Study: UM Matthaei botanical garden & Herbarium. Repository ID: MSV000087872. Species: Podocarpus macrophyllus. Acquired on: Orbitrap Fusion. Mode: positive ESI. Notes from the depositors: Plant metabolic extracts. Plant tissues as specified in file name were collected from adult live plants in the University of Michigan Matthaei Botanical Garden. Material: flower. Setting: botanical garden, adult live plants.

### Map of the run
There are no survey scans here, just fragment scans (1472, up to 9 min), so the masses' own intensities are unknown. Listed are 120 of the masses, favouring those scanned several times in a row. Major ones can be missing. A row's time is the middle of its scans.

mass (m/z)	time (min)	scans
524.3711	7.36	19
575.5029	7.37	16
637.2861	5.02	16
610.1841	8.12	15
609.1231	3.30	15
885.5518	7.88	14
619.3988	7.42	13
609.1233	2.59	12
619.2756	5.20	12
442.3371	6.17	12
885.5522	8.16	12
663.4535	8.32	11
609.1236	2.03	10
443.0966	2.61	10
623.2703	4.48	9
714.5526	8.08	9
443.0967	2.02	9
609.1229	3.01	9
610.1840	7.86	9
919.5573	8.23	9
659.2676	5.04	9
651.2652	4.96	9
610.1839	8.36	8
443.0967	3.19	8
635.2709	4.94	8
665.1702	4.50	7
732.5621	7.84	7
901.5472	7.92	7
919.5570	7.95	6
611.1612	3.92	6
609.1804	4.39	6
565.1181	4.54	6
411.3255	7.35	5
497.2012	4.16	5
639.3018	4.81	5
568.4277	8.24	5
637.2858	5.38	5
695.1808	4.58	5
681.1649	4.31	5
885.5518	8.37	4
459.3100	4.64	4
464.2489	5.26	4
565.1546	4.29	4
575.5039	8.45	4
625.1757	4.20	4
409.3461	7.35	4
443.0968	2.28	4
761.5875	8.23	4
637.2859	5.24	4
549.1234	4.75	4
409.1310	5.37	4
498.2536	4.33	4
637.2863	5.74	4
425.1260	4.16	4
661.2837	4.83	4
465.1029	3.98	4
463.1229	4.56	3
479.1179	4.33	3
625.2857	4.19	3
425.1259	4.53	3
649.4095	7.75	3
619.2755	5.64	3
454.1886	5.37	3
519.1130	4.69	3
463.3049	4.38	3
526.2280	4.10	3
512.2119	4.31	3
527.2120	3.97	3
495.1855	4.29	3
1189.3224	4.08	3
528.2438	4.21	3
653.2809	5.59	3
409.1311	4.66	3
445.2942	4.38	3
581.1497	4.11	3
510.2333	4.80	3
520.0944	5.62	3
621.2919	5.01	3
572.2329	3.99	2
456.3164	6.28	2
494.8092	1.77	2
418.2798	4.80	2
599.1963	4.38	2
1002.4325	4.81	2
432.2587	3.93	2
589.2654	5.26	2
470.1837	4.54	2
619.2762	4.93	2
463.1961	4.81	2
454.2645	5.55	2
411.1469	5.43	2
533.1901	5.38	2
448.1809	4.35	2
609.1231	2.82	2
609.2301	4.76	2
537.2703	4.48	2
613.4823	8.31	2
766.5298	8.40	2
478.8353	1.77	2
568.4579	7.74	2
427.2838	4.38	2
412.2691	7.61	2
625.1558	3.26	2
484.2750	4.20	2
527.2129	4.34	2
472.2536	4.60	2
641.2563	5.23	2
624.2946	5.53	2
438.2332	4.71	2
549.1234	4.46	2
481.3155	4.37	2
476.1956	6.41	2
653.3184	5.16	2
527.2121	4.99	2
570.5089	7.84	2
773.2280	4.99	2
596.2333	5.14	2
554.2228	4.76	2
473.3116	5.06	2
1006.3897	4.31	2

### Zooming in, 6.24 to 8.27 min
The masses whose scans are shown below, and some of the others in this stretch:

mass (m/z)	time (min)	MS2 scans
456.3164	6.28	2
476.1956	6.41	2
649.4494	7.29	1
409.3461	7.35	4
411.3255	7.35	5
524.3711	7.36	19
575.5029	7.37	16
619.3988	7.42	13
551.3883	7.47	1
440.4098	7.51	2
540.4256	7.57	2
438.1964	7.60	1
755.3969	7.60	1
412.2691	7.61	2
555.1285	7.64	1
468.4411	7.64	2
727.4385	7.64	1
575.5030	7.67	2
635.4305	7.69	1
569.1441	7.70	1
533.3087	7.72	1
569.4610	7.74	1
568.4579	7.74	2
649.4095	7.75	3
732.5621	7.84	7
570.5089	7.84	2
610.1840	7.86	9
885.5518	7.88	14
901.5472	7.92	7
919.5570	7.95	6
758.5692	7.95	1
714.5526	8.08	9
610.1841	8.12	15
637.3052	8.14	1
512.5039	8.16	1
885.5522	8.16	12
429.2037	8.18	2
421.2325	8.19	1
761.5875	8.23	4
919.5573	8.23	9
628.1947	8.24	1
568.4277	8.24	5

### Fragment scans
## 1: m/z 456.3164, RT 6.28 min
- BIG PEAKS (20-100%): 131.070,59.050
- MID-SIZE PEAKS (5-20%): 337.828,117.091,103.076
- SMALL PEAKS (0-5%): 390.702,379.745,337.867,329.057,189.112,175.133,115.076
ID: Ion C21H46NO9+, likely [M+NH4]+ of C21H42O9; structure open. Class: Organooxygen compounds.
Annotated peaks:
189.112 = C9H17O4+
131.070 = C6H11O3+
117.091 = C6H13O2+
103.076 = C5H11O2+
59.050 = C3H7O+
Candidates for C21H42O9 [M+NH4]+, with the chance of each:
CC(O)COC(C)COC(C)COC(C)COC(C)COC(C)COC(C)C(=O)O (in silico) 0.15
CC(O)COC(C)COC(C)COC(C)COC(C)COC(C)COCCC(=O)O 0.05
not listed 0.80

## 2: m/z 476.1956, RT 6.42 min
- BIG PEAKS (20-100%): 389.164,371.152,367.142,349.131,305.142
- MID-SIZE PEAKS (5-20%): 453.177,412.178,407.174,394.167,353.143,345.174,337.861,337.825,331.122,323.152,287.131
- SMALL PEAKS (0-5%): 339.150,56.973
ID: Unknown.

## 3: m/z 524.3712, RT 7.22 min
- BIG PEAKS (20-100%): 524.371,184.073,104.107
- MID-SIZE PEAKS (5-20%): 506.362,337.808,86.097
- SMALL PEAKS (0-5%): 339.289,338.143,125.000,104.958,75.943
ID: LPC 18:0, C26H54NO7P, [M+H]+; lysophosphatidylcholine by its class-specific fragments. Branching and the place of the chain on the backbone are not determined.
Annotated peaks:
524.371 = precursor
506.362 = C26H53NO6P+ (H2O lost)
184.073 = C5H15NO4P+
104.107 = C5H14NO+
86.097 = C5H12N+

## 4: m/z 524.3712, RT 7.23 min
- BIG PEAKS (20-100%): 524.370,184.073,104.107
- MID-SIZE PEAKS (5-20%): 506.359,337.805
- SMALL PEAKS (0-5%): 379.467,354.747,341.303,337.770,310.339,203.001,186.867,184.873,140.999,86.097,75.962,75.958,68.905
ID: Level 3: LPC 18:0 | C26H54NO7P | [M+H]+. The spectrum gives chain length, not branching or attachment site.
Annotated peaks:
524.370 = precursor
506.359 = C26H53NO6P+ (H2O lost)
184.073 = C5H15NO4P+
104.107 = C5H14NO+
86.097 = C5H12N+

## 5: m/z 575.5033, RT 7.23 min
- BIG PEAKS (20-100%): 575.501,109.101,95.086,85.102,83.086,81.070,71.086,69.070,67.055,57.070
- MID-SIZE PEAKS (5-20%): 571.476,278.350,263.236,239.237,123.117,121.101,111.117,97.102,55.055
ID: Ion C37H67O4+, likely [M+H-H2O]+ of C37H68O5; structure open. Class: Glycerolipids.
Annotated peaks:
575.501 = precursor
263.236 = C18H31O+
239.237 = C16H31O+
123.117 = C9H15+
121.101 = C9H13+
111.117 = C8H15+
109.101 = C8H13+
97.102 = C7H13+
95.086 = C7H11+
85.102 = C6H13+
83.086 = C6H11+
81.070 = C6H9+
71.086 = C5H11+
69.070 = C5H9+
67.055 = C5H7+
57.070 = C4H9+
55.055 = C4H7+

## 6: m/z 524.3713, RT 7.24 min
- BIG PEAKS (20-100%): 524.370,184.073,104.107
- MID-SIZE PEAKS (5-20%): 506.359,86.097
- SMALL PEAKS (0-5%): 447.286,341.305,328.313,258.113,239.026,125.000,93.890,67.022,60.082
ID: [M+H]+ of LPC 18:0, C26H54NO7P (rule-based lipid annotation).
Annotated peaks:
524.370 = precursor
506.359 = C26H53NO6P+ (H2O lost)
184.073 = C5H15NO4P+
104.107 = C5H14NO+
86.097 = C5H12N+

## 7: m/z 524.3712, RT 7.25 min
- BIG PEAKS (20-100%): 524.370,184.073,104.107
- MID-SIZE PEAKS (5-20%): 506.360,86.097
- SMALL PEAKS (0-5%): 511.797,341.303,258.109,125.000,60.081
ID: lysophosphatidylcholine; LPC 18:0; C26H54NO7P; [M+H]+.
Annotated peaks:
524.370 = precursor
506.360 = C26H53NO6P+ (H2O lost)
184.073 = C5H15NO4P+
104.107 = C5H14NO+
86.097 = C5H12N+

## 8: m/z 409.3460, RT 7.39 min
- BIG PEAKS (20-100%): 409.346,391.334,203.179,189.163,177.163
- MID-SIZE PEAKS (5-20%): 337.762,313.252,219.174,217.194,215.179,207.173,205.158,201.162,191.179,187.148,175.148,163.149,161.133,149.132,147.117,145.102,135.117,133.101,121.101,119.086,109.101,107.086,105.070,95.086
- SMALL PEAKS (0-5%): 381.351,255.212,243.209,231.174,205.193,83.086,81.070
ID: The ion is C29H45O+.
Annotated peaks:
409.346 = precursor
381.351 = C28H45+ (CO lost)
313.252 = C22H33O+ (C7H12 lost)
231.174 = C16H23O+
219.174 = C15H23O+
217.194 = C16H25+
215.179 = C16H23+
205.158 = C14H21O+
203.179 = C15H23+
191.179 = C14H23+
189.163 = C14H21+
187.148 = C14H19+
177.163 = C13H21+
175.148 = C13H19+
163.149 = C12H19+
161.133 = C12H17+
149.132 = C11H17+
147.117 = C11H15+
145.102 = C11H13+
135.117 = C10H15+
133.101 = C10H13+
121.101 = C9H13+
119.086 = C9H11+
109.101 = C8H13+
107.086 = C8H11+
105.070 = C8H9+
95.086 = C7H11+
83.086 = C6H11+
81.070 = C6H9+

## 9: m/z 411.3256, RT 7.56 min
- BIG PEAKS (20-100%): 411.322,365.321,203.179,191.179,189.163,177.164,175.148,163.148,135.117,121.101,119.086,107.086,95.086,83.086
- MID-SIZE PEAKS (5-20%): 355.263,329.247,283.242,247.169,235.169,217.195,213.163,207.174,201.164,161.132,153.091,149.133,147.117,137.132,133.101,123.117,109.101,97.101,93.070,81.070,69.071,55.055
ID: The ion is C28H43O2+.
Annotated peaks:
411.322 = precursor
365.321 = C27H41+ (CH2O2 lost)
355.263 = C24H35O2+ (C4H8 lost)
329.247 = C22H33O2+ (C6H10 lost)
283.242 = C21H31+
247.169 = C16H23O2+
235.169 = C15H23O2+
217.195 = C16H25+
213.163 = C16H21+
207.174 = C14H23O+
203.179 = C15H23+
201.164 = C15H21+
191.179 = C14H23+
189.163 = C14H21+
177.164 = C13H21+
175.148 = C13H19+
163.148 = C12H19+
161.132 = C12H17+
153.091 = C9H13O2+
149.133 = C11H17+
147.117 = C11H15+
137.132 = C10H17+
135.117 = C10H15+
133.101 = C10H13+
123.117 = C9H15+
121.101 = C9H13+
119.086 = C9H11+
109.101 = C8H13+
107.086 = C8H11+
97.101 = C7H13+
95.086 = C7H11+
93.070 = C7H9+
83.086 = C6H11+
81.070 = C6H9+
69.071 = C5H9+
55.055 = C4H7+

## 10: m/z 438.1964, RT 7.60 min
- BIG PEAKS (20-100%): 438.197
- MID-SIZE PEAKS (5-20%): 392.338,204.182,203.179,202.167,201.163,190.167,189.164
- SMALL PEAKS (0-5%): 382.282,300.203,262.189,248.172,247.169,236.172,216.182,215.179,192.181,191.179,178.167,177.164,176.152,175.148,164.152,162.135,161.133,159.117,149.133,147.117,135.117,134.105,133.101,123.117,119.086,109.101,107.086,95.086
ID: Small ions: 161.133 C12H17+, 159.117 C12H15+, 149.133 C11H17+, 147.117 C11H15+, 135.117 C10H15+, 133.101 C10H13+, 123.117 C9H15+, 119.086 C9H11+, 109.101 C8H13+, 107.086 C8H11+, 95.086 C7H11+.

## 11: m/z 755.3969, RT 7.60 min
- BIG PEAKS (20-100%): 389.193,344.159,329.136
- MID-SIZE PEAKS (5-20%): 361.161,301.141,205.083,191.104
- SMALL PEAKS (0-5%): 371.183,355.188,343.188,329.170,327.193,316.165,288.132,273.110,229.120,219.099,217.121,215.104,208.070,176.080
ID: Tentative composition C40H60NaO12+. This ion alone may not settle the call.
Annotated peaks:
389.193 = C20H30NaO6+
361.161 = C18H26NaO6+
344.159 = C18H25NaO5+•
329.136 = C17H22NaO5+
301.141 = C16H22NaO4+
205.083 = C10H14NaO3+
191.104 = C10H16NaO2+

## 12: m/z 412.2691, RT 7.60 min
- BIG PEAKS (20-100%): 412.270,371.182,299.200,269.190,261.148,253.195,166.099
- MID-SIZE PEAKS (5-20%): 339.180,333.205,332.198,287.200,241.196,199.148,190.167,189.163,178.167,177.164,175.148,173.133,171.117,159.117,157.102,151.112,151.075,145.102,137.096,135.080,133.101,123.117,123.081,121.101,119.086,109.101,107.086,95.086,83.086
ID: Tentative composition C22H38NO6+. A better scan would help confirm this.
Annotated peaks:
412.270 = precursor
339.180 = C18H27O6+ (C4H11N lost)
333.205 = C20H29O4+
332.198 = C20H28O4+•
299.200 = C20H27O2+
287.200 = C19H27O2+
269.190 = C19H25O+
253.195 = C19H25+
199.148 = C15H19+
189.163 = C14H21+
177.164 = C13H21+
175.148 = C13H19+
173.133 = C13H17+
171.117 = C13H15+
166.099 = C10H14O2+•
159.117 = C12H15+
157.102 = C12H13+
151.112 = C10H15O+
151.075 = C9H11O2+
145.102 = C11H13+
137.096 = C9H13O+
135.080 = C9H11O+
133.101 = C10H13+
123.117 = C9H15+
123.081 = C8H11O+
121.101 = C9H13+
119.086 = C9H11+
109.101 = C8H13+
107.086 = C8H11+
95.086 = C7H11+
83.086 = C6H11+

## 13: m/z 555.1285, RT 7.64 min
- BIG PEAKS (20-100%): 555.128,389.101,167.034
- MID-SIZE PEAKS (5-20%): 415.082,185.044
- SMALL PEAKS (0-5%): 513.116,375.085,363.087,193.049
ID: Ion C31H23O10+, likely [M+H]+ of C31H22O10; structure open.
Annotated peaks:
555.128 = precursor
415.082 = C24H15O7+
389.101 = C23H17O6+
185.044 = C8H9O5+
167.034 = C8H7O4+
Candidates for C31H22O10 [M+H]+, with the chance of each:
COc1cc(O)c2c(c1)OC(c1ccc(O)c(-c3c(O)cc4oc(-c5ccc(O)cc5)cc(=O)c4c3O)c1)CC2=O (in silico) 0.07
COc1cc(O)c2c(c1)OC(c1ccc(O)c(-c3c(O)cc(O)c4c(=O)cc(-c5ccc(O)cc5)oc34)c1)CC2=O 0.03
not listed 0.90

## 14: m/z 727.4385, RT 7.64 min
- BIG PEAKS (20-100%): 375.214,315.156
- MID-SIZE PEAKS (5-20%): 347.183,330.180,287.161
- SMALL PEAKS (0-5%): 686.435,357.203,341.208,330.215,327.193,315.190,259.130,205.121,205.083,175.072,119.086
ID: Tentative composition C40H64NaO10+.
Annotated peaks:
375.214 = C20H32NaO5+
357.203 = C20H30NaO4+
347.183 = C18H28NaO5+
330.180 = C18H27NaO4+•
315.156 = C17H24NaO4+
287.161 = C16H24NaO3+

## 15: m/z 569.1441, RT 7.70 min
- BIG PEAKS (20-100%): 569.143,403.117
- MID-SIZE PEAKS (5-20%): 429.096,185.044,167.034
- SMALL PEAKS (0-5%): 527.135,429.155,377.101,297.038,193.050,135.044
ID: Ion C32H25O10+, likely [M+H]+ of C32H24O10; structure open. Class: Flavonoids.
Annotated peaks:
569.143 = precursor
429.096 = C25H17O7+
403.117 = C24H19O6+
185.044 = C8H9O5+
167.034 = C8H7O4+

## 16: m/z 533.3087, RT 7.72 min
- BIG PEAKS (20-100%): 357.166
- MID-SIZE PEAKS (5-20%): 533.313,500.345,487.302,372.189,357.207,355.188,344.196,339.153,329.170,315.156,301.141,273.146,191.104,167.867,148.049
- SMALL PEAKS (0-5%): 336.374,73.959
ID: Ion C28H46NaO8+, likely [M+Na]+ of C28H46O8; structure open. A better scan would help confirm this.
Annotated peaks:
533.313 = precursor
487.302 = C27H44NaO6+ (CH2O2 lost)
357.166 = C19H26NaO5+
355.188 = C20H28NaO4+
315.156 = C17H24NaO4+
301.141 = C16H22NaO4+
273.146 = C15H22NaO3+
191.104 = C10H16NaO2+

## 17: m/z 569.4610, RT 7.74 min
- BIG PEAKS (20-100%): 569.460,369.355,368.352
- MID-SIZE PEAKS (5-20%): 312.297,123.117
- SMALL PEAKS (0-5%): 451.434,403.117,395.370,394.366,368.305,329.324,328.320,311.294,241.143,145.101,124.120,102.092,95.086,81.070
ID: Tentative composition C33H62NO6+. The selected precursor is its M+1 isotope peak.

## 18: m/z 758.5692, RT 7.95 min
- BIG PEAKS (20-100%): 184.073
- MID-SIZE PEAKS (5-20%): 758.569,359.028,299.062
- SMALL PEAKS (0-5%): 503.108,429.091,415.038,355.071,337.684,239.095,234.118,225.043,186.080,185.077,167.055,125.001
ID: Lipid: PC 34:2 (C42H80NO8P, [M+H]+).
Annotated peaks:
758.569 = precursor
184.073 = C5H15NO4P+

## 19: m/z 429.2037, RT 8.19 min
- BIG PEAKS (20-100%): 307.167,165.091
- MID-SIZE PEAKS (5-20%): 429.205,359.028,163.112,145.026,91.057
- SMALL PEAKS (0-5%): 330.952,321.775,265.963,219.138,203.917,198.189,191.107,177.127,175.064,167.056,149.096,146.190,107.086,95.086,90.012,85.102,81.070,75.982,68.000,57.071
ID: Tentative formulas, best first: C21H34O7P+ 0.60. The first would be C21H33O7P as [M+H]+. Assuming C21H34O7P+: peaks explained: 307.167 C14H28O5P+, 191.107 C12H15O2+, 165.091 C10H13O2+, 163.112 C11H15O+, 145.026 C2H10O5P+, 95.086 C7H11+, 81.070 C6H9+.

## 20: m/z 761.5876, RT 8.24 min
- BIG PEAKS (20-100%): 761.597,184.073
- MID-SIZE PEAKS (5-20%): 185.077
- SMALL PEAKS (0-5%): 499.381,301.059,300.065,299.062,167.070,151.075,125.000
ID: Likely the lipid PC 34:1 (C42H82NO8P, [M+H]+). The selected precursor is its M+1 isotope peak.

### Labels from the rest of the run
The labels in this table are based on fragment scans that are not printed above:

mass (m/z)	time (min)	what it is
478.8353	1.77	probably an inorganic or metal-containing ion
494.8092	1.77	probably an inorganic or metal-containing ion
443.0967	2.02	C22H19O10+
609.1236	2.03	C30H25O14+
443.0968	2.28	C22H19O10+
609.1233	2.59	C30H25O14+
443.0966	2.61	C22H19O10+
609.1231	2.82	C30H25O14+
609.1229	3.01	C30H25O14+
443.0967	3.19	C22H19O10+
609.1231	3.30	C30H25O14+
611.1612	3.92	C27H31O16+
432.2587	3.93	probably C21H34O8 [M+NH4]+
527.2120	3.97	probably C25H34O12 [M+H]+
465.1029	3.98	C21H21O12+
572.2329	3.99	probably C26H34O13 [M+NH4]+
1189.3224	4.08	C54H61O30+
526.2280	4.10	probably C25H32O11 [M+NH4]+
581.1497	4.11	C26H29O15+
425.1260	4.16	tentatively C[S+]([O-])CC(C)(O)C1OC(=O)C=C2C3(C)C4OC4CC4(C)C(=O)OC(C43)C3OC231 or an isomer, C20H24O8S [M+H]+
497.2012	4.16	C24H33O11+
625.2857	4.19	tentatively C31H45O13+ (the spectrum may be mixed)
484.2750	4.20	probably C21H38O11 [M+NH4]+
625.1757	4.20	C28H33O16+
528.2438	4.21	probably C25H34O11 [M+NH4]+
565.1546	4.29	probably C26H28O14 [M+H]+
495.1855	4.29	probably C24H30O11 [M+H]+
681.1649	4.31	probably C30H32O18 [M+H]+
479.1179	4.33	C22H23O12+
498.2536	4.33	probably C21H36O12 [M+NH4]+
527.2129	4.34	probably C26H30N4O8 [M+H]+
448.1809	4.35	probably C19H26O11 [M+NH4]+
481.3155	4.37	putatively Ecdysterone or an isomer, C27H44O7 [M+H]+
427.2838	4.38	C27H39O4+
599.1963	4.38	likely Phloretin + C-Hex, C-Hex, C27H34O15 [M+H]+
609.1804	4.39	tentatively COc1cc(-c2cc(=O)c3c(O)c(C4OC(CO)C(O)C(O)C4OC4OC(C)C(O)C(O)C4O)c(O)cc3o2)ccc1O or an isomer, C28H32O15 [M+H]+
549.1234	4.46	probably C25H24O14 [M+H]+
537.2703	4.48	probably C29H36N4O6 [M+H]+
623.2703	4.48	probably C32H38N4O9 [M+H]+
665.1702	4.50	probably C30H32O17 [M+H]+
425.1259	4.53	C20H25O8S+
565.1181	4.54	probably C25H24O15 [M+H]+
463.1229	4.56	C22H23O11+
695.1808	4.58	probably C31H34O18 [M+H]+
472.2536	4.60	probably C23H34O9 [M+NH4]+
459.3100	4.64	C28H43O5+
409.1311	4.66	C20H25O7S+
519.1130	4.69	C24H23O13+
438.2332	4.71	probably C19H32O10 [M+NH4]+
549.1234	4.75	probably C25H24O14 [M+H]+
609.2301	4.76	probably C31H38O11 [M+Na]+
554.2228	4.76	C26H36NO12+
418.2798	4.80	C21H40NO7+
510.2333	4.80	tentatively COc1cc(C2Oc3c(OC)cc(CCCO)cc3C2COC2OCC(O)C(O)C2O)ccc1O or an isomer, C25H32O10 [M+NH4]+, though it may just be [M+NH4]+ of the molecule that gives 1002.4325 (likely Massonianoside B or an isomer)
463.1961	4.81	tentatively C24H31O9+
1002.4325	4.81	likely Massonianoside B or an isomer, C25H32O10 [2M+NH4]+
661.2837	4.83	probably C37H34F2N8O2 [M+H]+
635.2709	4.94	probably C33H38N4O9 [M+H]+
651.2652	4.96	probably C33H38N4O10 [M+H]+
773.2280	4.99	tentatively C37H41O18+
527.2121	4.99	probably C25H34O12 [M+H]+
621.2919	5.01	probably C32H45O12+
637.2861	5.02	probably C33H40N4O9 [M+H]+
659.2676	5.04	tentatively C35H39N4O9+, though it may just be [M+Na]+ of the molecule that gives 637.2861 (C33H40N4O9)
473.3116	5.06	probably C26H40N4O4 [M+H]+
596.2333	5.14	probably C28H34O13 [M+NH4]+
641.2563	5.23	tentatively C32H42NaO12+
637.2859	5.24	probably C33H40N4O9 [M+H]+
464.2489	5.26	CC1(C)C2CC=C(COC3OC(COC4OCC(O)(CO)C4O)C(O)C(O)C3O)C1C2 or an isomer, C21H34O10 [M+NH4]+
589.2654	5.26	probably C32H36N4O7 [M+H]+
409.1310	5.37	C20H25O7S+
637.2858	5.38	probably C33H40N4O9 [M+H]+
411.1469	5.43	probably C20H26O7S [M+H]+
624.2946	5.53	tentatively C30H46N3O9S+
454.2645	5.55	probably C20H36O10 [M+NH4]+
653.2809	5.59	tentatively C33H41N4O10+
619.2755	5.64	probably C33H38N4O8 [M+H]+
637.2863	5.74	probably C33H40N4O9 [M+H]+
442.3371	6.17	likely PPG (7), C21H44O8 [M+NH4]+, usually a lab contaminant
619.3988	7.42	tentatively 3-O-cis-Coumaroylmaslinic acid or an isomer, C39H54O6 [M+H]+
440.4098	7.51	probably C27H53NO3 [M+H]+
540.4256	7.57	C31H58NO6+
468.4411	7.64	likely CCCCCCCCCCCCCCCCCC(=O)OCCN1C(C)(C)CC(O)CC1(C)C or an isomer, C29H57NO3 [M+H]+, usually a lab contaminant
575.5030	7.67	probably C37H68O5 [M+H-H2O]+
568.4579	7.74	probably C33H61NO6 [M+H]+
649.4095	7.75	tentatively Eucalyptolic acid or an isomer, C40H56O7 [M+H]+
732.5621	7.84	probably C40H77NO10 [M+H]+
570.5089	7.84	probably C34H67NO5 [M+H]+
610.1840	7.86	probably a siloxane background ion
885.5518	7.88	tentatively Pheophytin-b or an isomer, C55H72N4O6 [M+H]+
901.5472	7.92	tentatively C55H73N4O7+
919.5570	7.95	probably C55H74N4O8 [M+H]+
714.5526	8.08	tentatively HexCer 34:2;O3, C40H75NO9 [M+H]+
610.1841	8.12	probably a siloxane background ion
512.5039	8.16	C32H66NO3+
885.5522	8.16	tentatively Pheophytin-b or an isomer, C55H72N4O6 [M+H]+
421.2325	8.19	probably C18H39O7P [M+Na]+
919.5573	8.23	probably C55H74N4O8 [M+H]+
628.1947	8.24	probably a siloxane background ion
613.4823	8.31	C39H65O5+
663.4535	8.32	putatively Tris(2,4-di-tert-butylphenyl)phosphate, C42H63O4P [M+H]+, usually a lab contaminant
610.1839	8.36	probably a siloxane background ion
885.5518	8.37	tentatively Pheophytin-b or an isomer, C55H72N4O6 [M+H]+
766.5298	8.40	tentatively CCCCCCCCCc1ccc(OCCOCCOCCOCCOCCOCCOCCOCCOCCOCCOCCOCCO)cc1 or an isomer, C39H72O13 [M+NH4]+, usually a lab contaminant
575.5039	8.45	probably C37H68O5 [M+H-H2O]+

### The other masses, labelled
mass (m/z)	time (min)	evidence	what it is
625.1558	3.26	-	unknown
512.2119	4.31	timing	probably [M+NH4]+ of the molecule that gives 495.1855 (C24H30O11)
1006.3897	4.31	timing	probably [2M+NH4]+ of the molecule that gives 495.1855 (C24H30O11)
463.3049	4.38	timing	probably [M+H-H2O]+ of the molecule that gives 481.3155 (putatively Ecdysterone or an isomer)
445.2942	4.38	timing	probably [M+H-2H2O]+ of the molecule that gives 481.3155 (putatively Ecdysterone or an isomer)
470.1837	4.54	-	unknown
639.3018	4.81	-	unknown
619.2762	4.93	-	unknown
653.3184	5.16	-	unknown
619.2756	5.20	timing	probably [M+H-H2O]+ of the molecule that gives 637.2859 (C33H40N4O9)
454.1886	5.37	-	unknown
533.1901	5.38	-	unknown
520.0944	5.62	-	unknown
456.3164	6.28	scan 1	probably C21H42O9 [M+NH4]+
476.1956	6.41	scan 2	unknown
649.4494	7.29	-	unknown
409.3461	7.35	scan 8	C29H45O+
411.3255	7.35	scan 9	C28H43O2+
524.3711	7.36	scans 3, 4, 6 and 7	LPC 18:0, C26H54NO7P [M+H]+
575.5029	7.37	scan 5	probably C37H68O5 [M+H-H2O]+
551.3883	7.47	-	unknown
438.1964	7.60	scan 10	unknown
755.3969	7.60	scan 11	tentatively C40H60NaO12+
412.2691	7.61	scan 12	tentatively C22H38NO6+
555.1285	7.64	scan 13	probably C31H22O10 [M+H]+
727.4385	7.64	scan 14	tentatively C40H64NaO10+
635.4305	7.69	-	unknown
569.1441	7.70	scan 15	probably C32H24O10 [M+H]+
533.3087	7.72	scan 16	probably C28H46O8 [M+Na]+
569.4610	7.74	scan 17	perhaps an isotope peak of C33H62NO6+
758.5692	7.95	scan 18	PC 34:2, C42H80NO8P [M+H]+
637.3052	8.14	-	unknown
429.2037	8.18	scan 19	unknown
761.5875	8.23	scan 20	perhaps an isotope peak of C42H83NO8P+
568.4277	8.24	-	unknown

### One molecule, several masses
- At 4.29 min, 3 masses probably come from one molecule, C24H30O11: 495.1855 [M+H]+, 512.2119 [M+NH4]+ and 1006.3897 [2M+NH4]+.
- At 4.37 min, 3 masses probably come from one molecule, putatively Ecdysterone or an isomer (C27H44O7): 481.3155 [M+H]+, 463.3049 [M+H-H2O]+ and 445.2942 [M+H-2H2O]+.
- At 5.24 min, 2 masses probably come from one molecule, C33H40N4O9: 637.2859 [M+H]+ and 619.2756 [M+H-H2O]+.